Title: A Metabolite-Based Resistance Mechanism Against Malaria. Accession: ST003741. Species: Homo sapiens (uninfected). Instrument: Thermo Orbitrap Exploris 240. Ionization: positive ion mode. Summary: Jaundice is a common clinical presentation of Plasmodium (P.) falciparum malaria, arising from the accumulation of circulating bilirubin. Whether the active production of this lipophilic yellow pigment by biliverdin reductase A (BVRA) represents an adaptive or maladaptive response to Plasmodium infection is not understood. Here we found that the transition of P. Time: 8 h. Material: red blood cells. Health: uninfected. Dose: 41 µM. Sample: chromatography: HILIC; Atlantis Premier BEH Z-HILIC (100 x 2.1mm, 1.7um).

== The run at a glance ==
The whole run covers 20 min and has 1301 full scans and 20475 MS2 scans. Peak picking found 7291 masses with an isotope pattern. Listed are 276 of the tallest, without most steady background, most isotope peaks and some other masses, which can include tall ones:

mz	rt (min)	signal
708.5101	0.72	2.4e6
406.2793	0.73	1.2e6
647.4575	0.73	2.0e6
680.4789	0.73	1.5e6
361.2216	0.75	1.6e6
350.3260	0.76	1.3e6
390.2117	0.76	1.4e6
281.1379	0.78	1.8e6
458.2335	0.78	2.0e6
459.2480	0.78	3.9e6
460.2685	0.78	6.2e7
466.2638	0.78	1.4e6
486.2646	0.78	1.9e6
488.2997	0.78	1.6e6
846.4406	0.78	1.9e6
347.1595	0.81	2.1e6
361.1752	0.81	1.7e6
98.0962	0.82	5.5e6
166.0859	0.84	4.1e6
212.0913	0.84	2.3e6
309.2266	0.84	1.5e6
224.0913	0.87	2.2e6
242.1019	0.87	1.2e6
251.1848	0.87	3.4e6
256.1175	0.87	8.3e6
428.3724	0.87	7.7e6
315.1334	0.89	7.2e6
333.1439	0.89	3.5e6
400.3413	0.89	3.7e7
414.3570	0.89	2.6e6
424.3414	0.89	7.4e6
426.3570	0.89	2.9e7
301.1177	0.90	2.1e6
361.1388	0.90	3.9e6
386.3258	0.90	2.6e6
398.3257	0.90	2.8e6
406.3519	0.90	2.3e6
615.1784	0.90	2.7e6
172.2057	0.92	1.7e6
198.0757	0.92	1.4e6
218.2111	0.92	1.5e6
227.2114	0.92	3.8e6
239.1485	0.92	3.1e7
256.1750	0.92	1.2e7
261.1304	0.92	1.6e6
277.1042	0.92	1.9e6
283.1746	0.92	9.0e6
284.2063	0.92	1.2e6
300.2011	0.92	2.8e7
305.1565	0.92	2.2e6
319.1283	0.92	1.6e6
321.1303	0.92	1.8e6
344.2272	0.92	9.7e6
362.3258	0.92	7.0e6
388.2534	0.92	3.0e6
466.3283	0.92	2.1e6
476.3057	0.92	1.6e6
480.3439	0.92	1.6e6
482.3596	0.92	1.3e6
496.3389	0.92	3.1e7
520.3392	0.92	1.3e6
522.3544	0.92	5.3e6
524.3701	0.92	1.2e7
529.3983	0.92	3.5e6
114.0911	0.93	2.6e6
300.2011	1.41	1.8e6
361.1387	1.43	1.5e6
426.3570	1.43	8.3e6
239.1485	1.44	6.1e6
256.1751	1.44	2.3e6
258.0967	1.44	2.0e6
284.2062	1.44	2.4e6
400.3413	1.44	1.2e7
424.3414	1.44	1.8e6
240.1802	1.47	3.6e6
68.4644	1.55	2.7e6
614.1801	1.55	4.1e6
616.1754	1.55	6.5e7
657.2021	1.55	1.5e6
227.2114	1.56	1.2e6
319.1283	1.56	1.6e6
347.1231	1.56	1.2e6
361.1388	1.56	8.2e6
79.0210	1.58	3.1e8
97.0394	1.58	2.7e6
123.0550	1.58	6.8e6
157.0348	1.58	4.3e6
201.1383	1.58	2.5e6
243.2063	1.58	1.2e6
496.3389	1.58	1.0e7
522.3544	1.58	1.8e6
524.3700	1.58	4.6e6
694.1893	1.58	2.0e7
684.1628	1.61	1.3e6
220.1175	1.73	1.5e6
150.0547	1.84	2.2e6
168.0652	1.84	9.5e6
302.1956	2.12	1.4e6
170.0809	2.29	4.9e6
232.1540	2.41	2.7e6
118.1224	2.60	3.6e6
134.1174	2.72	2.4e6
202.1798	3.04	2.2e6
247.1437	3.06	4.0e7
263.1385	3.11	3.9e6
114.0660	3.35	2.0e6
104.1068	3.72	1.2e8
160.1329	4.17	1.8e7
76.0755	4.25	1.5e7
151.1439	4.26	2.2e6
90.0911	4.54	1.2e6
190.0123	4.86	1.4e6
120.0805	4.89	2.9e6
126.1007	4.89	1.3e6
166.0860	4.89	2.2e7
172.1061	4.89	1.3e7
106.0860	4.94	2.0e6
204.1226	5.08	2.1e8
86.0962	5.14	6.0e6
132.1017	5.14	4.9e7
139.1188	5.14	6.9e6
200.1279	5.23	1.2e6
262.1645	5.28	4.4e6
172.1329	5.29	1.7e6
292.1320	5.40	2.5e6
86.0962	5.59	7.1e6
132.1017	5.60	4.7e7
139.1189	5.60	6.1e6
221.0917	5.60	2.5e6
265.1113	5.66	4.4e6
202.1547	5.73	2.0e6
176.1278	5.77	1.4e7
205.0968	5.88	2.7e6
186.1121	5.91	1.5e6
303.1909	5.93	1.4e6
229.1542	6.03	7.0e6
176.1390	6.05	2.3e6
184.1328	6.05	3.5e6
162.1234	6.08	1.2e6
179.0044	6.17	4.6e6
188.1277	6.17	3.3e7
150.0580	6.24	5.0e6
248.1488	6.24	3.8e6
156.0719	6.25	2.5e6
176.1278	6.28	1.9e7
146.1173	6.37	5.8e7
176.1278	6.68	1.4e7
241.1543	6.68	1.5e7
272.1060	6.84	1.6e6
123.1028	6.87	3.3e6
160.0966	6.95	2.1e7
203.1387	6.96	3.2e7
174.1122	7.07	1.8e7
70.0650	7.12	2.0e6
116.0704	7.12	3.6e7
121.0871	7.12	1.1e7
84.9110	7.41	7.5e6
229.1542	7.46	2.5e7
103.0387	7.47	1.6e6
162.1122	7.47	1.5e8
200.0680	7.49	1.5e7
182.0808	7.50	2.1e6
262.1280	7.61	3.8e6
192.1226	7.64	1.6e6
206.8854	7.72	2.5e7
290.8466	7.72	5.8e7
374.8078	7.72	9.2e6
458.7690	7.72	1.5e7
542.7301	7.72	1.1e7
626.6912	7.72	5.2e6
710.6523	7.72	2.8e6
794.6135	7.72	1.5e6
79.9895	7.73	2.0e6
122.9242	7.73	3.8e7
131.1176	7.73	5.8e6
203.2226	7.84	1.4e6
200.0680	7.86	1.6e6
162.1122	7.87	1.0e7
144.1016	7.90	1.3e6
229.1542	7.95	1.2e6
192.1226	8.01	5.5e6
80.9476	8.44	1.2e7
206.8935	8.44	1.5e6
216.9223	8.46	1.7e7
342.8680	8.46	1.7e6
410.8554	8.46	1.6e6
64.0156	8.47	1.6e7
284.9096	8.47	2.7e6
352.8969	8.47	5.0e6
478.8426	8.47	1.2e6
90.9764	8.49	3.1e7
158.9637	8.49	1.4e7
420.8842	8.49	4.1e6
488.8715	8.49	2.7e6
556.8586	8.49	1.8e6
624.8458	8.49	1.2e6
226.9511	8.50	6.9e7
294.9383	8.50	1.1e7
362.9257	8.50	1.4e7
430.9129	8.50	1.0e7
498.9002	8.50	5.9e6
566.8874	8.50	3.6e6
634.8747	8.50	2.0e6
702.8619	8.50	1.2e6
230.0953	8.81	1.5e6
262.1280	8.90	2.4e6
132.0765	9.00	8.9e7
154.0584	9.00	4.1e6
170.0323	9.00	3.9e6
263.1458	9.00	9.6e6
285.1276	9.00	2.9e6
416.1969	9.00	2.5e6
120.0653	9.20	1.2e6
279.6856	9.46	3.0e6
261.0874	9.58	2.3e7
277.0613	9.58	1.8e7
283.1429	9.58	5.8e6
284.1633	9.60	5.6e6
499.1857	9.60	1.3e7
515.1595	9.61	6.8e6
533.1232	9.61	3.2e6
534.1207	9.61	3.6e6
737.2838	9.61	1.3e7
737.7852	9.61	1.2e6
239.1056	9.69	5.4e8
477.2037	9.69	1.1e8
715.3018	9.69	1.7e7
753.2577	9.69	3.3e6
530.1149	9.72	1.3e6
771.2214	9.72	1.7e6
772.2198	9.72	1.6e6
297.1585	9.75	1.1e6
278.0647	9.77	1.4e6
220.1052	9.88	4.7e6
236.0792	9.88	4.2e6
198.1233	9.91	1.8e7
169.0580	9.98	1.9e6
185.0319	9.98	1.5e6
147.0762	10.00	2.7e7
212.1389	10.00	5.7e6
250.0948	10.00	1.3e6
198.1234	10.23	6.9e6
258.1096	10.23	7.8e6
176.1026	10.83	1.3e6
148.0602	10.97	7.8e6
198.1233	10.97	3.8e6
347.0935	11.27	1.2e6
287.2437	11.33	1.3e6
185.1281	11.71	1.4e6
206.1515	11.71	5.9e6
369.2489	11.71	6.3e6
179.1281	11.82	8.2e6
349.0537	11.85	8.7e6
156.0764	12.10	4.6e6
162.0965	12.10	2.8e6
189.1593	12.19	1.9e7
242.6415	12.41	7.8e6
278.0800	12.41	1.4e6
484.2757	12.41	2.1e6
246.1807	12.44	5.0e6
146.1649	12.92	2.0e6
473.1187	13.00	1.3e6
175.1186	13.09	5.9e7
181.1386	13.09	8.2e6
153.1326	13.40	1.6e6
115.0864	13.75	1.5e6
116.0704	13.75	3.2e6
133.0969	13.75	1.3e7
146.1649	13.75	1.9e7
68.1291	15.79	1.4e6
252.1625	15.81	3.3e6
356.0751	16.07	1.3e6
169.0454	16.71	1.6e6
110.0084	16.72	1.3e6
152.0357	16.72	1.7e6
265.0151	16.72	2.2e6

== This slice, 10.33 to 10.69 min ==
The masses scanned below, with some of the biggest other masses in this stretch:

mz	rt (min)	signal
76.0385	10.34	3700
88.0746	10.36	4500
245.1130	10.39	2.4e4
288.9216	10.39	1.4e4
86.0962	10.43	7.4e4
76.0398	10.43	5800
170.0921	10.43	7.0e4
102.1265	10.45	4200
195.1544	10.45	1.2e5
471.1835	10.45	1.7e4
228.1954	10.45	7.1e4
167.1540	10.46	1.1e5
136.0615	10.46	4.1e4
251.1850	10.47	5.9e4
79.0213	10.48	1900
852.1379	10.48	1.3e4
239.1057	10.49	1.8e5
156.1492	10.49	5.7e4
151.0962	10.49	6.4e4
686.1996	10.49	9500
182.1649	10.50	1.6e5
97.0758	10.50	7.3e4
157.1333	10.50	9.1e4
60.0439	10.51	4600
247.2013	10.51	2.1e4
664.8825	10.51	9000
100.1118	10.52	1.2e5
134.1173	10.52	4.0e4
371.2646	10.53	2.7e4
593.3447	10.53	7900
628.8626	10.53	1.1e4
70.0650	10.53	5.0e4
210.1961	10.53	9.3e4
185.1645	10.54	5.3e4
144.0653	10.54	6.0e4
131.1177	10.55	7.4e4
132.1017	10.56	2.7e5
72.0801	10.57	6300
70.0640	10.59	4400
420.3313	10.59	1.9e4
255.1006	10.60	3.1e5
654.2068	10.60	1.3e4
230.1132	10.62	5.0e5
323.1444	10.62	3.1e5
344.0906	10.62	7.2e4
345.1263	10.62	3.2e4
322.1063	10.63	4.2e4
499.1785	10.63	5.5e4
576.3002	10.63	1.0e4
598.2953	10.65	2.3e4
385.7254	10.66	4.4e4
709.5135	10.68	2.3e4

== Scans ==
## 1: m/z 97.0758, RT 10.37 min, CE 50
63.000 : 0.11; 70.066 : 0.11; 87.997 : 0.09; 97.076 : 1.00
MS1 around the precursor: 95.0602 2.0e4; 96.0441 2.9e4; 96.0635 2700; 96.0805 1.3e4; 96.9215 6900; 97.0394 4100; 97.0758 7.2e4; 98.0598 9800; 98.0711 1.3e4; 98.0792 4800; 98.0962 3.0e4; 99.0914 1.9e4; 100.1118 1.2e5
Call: Best ion formula, uncertain: C5H9N2+.

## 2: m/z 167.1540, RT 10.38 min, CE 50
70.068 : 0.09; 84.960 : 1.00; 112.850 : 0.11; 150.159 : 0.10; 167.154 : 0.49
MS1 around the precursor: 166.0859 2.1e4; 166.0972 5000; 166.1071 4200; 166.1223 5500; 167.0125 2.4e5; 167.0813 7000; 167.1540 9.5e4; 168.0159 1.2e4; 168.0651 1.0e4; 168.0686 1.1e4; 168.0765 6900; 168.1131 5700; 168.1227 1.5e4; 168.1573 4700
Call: Reads as inorganic or metal-containing ion. This scan alone may not settle the call. (p = 0.78) The spectrum may be mixed.

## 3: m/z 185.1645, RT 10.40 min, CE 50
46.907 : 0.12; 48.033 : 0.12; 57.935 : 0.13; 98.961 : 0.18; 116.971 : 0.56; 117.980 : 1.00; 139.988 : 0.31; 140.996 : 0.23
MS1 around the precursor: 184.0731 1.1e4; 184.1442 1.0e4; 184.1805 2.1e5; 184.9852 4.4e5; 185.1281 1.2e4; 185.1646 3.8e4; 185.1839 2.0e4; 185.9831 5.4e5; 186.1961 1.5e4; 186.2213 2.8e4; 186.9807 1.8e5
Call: Reads as inorganic or metal-containing ion. This scan alone may not settle the call. (p = 0.78) The spectrum may be mixed.

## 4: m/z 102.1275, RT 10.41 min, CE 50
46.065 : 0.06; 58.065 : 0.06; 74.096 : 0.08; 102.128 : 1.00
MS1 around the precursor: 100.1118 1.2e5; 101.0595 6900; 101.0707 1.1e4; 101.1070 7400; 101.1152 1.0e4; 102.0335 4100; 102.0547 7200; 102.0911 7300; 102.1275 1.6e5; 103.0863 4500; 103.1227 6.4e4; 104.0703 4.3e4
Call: [M+H]+ of C6H15N, probably Triethylamine, CCN(CC)CC. (p = 0.71).
Ranked candidates for C6H15N [M+H]+:
  Triethylamine, CCN(CC)CC (71%)
  other (29%)
Peak assignments:
  m/z 102.128 precursor
  m/z 74.096 C4H12N+ loss of C2H4
  m/z 58.065 C3H8N+ loss of C3H8
  m/z 46.065 C2H8N+ loss of C4H8

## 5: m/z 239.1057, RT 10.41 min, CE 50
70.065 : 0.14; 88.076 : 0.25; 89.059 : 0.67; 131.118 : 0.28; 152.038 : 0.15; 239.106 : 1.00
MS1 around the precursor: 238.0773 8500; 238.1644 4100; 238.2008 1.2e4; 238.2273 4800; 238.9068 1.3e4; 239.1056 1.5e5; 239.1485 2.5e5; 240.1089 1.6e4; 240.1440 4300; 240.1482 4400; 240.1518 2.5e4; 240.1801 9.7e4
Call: [M+H]+ of C8H18N2O4S, probably 4-(2-Hydroxyethyl)-1-piperazineethanesulfonic acid, O=S(=O)(O)CCN1CCN(CCO)CC1. (p = 0.86) The spectrum may be mixed.
Ranked candidates for C8H18N2O4S [M+H]+:
  4-(2-Hydroxyethyl)-1-piperazineethanesulfonic acid, O=S(=O)(O)CCN1CCN(CCO)CC1 (86%)
  other (14%)
Peak assignments:
  m/z 239.106 precursor
  m/z 152.038 C4H10NO3S+ loss of C4H9NO
  m/z 131.118 C6H15N2O+ (*N1CCN(CCO)CC1)
  m/z 89.059 C4H9O2+
  m/z 88.076 C4H10NO+
  m/z 70.065 C4H8N+

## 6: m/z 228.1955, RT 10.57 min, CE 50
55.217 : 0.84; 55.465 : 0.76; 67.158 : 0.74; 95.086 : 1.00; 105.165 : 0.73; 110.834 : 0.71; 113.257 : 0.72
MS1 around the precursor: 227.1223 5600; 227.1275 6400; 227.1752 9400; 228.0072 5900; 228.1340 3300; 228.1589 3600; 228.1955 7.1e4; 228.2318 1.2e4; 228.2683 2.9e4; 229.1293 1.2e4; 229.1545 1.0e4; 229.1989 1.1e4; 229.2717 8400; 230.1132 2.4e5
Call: Ion formula C13H26NO2+; adduct and structure open. This scan alone may not settle the call. Much of the strong signal is not assigned to this ion.

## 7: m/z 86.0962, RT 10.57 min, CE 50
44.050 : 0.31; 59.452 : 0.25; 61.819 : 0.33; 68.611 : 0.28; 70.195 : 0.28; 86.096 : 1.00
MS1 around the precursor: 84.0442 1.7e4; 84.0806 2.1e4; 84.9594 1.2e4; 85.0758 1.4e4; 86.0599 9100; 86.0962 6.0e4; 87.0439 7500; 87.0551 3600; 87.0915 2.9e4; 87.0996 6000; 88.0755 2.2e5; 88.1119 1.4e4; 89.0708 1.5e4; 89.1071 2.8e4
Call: Ion formula C5H12N+; adduct and structure open. This scan alone may not settle the call.

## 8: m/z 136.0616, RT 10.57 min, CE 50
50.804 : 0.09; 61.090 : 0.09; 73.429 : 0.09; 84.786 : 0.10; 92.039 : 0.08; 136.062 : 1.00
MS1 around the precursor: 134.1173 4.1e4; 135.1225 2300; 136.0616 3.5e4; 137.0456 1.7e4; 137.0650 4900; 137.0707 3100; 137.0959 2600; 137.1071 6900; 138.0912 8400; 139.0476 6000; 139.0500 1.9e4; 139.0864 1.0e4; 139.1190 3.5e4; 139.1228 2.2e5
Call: Ion formula C5H6N5+; adduct and structure open. This scan alone may not settle the call.

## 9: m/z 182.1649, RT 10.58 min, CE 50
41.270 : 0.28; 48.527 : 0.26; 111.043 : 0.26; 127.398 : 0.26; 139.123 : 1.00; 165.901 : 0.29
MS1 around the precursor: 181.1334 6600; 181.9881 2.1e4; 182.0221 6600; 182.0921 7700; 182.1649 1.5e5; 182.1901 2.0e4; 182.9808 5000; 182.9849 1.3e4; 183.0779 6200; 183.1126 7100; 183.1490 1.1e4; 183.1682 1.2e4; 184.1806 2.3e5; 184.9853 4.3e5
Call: Likely formula C10H19N3 ([M+H]+, ion C10H20N3+). Much of the strong signal is not assigned to this ion.

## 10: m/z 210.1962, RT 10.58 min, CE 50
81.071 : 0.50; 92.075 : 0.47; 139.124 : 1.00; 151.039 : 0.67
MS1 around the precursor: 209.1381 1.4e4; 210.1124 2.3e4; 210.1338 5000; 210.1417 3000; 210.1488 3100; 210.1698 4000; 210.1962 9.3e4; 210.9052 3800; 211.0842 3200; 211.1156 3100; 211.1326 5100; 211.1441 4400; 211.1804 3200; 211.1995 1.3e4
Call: Ion formula C12H24N3+; adduct and structure open. This scan alone may not settle the call.

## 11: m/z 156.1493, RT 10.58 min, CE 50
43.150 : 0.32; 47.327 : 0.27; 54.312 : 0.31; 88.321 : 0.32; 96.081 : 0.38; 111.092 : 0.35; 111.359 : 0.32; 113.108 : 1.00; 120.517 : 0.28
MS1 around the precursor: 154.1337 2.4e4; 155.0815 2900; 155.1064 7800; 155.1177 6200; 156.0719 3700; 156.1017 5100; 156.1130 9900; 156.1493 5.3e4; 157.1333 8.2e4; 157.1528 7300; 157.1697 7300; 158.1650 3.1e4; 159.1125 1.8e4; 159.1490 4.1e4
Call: Likely formula C8H17N3 ([M+H]+, ion C8H18N3+). Much of the strong signal is not assigned to this ion.

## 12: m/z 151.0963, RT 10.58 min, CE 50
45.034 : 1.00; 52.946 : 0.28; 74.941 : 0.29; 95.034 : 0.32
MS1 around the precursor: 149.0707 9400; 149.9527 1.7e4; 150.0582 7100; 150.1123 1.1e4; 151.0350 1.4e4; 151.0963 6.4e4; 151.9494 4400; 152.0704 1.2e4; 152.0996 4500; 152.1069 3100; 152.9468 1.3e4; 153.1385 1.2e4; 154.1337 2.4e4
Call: Likely formula C6H14O4 ([M+H]+, ion C6H15O4+). (p = 0.71).
Ranked candidates for C6H14O4 [M+H]+:
  2-ethylperoxyperoxy-2-methylpropane, CCOOOOC(C)(C)C (10%)
  other (90%)
Peak assignments:
  m/z 95.034 C2H7O4+ loss of C4H8
  m/z 45.034 C2H5O+

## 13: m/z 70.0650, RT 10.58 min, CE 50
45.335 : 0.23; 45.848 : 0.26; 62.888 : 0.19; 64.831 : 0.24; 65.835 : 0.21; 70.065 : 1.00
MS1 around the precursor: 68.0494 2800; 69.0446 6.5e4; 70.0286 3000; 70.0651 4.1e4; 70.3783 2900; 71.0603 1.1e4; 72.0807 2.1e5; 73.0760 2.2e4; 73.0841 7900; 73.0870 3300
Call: Ion formula C4H8N+; adduct and structure open. Another ion of the same compound would help confirm this. Much of the strong signal is not assigned to this ion.

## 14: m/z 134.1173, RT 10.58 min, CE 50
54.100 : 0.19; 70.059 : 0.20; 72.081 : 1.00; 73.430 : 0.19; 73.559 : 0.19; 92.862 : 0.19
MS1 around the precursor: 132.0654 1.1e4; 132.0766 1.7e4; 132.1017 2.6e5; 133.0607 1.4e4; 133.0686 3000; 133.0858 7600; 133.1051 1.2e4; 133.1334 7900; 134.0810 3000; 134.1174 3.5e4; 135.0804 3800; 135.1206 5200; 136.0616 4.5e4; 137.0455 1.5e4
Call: Likely formula C6H15NO2 ([M+H]+, ion C6H16NO2+). (p = 0.82).
Peak assignments:
  m/z 72.081 C4H10N+ loss of C2H6O2

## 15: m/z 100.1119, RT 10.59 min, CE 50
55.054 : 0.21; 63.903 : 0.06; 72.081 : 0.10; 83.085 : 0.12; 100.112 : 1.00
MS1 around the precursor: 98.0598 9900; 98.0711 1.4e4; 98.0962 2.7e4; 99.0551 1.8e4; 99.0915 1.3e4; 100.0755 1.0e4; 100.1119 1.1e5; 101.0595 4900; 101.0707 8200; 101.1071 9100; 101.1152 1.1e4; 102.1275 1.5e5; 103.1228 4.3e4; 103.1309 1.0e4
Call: Likely formula C6H13N ([M+H]+, ion C6H14N+). (p = 0.87).
Ranked candidates for C6H13N [M+H]+:
  Cyclohexylamine, NC1CCCCC1 (12%)
  2,2,3,3-tetramethylaziridine, CC1(C)NC1(C)C (4%)
  other (84%)
Peak assignments:
  m/z 100.112 precursor
  m/z 83.085 C6H11+ loss of NH3
  m/z 72.081 C4H10N+ loss of C2H4
  m/z 55.054 C4H7+ loss of C2H7N

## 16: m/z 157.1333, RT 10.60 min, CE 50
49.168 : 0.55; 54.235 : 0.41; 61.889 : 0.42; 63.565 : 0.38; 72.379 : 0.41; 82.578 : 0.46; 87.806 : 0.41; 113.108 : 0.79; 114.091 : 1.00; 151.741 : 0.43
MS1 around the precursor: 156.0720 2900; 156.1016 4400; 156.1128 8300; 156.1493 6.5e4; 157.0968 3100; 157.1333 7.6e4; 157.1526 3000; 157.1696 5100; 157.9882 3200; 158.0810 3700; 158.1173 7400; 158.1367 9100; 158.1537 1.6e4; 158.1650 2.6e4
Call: Likely formula C8H16N2O ([M+H]+, ion C8H17N2O+). Much of the strong signal is not assigned to this ion.

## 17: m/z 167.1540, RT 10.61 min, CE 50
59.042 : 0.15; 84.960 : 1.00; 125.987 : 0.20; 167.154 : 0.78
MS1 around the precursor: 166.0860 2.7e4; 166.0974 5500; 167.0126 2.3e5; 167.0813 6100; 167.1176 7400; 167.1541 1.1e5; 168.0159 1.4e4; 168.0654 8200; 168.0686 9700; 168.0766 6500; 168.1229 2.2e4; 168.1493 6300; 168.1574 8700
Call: Best ion formula, uncertain: C10H19N2+. Much of the strong signal is not assigned to this ion. The spectrum may be mixed.

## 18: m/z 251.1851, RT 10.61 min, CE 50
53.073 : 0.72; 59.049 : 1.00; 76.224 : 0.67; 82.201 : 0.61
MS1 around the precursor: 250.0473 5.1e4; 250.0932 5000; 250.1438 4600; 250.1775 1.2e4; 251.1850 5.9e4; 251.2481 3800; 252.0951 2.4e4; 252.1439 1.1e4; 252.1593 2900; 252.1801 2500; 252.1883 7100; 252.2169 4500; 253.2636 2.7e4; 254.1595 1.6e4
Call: Ion formula C12H27O5+; adduct and structure open. This scan alone may not settle the call. Much of the strong signal is not assigned to this ion.

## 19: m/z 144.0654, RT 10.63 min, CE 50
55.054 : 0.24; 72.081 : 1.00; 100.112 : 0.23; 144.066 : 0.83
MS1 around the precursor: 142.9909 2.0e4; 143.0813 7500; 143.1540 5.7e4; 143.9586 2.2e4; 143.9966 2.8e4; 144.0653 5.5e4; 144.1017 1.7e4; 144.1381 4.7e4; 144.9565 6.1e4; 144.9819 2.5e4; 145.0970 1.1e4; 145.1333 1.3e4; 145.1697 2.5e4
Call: Likely formula C6H9NO3 ([M+H]+, ion C6H10NO3+). (p = 0.83) The spectrum may be mixed.
Ranked candidates for C6H9NO3 [M+H]+:
  Trimethadione, CN1C(=O)OC(C)(C)C1=O (38%)
  5,5-dimethyl-2-oxo-1,3-oxazolidine-3-carbaldehyde, CC1(C)CN(C=O)C(=O)O1 (6%)
  other (56%)
Peak assignments:
  m/z 144.066 precursor
  m/z 72.081 C4H10N+ loss of C2O3
  m/z 55.054 C4H7+ loss of C2H3NO3

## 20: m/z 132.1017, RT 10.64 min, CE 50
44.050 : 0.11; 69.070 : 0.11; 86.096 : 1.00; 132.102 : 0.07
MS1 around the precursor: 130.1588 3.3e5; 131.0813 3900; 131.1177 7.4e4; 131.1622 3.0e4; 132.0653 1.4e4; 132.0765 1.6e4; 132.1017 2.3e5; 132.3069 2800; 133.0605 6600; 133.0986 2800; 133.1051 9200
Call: [M+H]+ of C6H13NO2; probably Leucine, CC(C)CC(N)C(=O)O or a near isomer. (p = 0.82). Likely class: Carboxylic acids and derivatives.
Peak assignments:
  m/z 132.102 precursor
  m/z 86.096 C5H12N+ loss of CH2O2
  m/z 69.070 C5H9+ loss of CH5NO2
  m/z 44.050 C2H6N+ loss of C4H8O2

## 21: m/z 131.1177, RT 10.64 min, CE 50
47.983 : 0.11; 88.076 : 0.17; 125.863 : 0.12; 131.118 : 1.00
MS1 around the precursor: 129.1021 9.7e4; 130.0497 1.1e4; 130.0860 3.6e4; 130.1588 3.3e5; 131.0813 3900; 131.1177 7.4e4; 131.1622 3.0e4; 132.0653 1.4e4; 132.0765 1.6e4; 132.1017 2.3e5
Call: Likely formula C6H14N2O ([M+H]+, ion C6H15N2O+).

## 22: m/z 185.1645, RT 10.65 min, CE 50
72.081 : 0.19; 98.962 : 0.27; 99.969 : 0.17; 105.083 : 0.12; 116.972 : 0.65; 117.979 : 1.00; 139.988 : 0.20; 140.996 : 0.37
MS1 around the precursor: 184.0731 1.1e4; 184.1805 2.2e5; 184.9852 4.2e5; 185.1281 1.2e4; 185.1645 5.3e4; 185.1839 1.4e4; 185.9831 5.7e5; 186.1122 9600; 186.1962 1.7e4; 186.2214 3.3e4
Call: Reads as inorganic or metal-containing ion. This scan alone may not settle the call. (p = 0.78) The spectrum may be mixed.

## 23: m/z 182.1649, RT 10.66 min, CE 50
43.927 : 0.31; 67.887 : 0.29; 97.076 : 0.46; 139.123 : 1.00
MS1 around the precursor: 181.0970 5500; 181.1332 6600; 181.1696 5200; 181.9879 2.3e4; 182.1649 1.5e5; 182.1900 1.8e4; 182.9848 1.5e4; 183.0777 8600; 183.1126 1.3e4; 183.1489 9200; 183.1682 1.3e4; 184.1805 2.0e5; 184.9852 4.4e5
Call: Likely formula C10H19N3 ([M+H]+, ion C10H20N3+). (p = 0.79).
Peak assignments:
  m/z 139.123 C8H15N2+ loss of C2H5N
  m/z 97.076 C5H9N2+ loss of C5H11N

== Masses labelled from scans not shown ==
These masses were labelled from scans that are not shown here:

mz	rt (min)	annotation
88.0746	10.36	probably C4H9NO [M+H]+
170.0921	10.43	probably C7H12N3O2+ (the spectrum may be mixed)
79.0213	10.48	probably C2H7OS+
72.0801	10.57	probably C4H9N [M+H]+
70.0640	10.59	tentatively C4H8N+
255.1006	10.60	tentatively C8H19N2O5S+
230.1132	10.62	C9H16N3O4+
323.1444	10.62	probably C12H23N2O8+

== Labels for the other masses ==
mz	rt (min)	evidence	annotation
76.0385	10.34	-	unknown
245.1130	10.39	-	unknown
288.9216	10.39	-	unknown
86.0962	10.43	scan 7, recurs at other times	probably C5H12N+ (perhaps background, or a peak's tail)
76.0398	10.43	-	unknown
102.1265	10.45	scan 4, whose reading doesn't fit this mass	unknown
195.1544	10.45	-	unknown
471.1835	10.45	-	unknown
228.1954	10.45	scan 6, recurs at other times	probably C13H26NO2+ (the spectrum may be mixed) (perhaps background, or a peak's tail)
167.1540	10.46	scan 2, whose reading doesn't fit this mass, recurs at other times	unknown (perhaps background, or a peak's tail)
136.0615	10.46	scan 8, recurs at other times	probably C5H6N5+ (perhaps background, or a peak's tail)
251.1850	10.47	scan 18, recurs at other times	probably C12H27O5+ (the spectrum may be mixed) (perhaps background, or a peak's tail)
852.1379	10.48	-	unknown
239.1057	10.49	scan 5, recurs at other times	likely 4-(2-Hydroxyethyl)-1-piperazineethanesulfonic acid, C8H18N2O4S [M+H]+ (the spectrum may be mixed), usually a lab contaminant (perhaps background, or a peak's tail)
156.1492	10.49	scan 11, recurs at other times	probably C8H17N3 [M+H]+ (the spectrum may be mixed) (perhaps background, or a peak's tail)
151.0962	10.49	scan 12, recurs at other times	probably C6H14O4 [M+H]+ (perhaps background, or a peak's tail)
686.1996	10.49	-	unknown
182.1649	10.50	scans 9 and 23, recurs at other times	probably C10H19N3 [M+H]+ (the spectrum may be mixed) (perhaps background, or a peak's tail)
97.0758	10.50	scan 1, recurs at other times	tentatively C5H9N2+ (perhaps background, or a peak's tail)
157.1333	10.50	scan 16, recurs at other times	probably C8H16N2O [M+H]+ (the spectrum may be mixed) (perhaps background, or a peak's tail)
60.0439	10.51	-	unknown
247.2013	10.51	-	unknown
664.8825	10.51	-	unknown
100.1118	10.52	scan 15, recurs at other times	probably C6H13N [M+H]+ (perhaps background, or a peak's tail)
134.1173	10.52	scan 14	probably C6H15NO2 [M+H]+
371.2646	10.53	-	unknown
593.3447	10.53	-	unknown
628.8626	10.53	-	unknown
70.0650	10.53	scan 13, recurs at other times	probably C4H8N+ (the spectrum may be mixed) (perhaps background, or a peak's tail)
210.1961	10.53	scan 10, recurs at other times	probably C12H24N3+ (perhaps background, or a peak's tail)
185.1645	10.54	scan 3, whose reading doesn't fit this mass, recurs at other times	unknown (perhaps background, or a peak's tail)
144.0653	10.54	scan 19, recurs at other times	probably C6H9NO3 [M+H]+ (the spectrum may be mixed) (perhaps background, or a peak's tail)
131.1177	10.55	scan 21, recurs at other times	probably C6H14N2O [M+H]+ (perhaps background, or a peak's tail)
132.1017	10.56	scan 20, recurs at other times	likely Leucine or an isomer, C6H13NO2 [M+H]+ (perhaps background, or a peak's tail)
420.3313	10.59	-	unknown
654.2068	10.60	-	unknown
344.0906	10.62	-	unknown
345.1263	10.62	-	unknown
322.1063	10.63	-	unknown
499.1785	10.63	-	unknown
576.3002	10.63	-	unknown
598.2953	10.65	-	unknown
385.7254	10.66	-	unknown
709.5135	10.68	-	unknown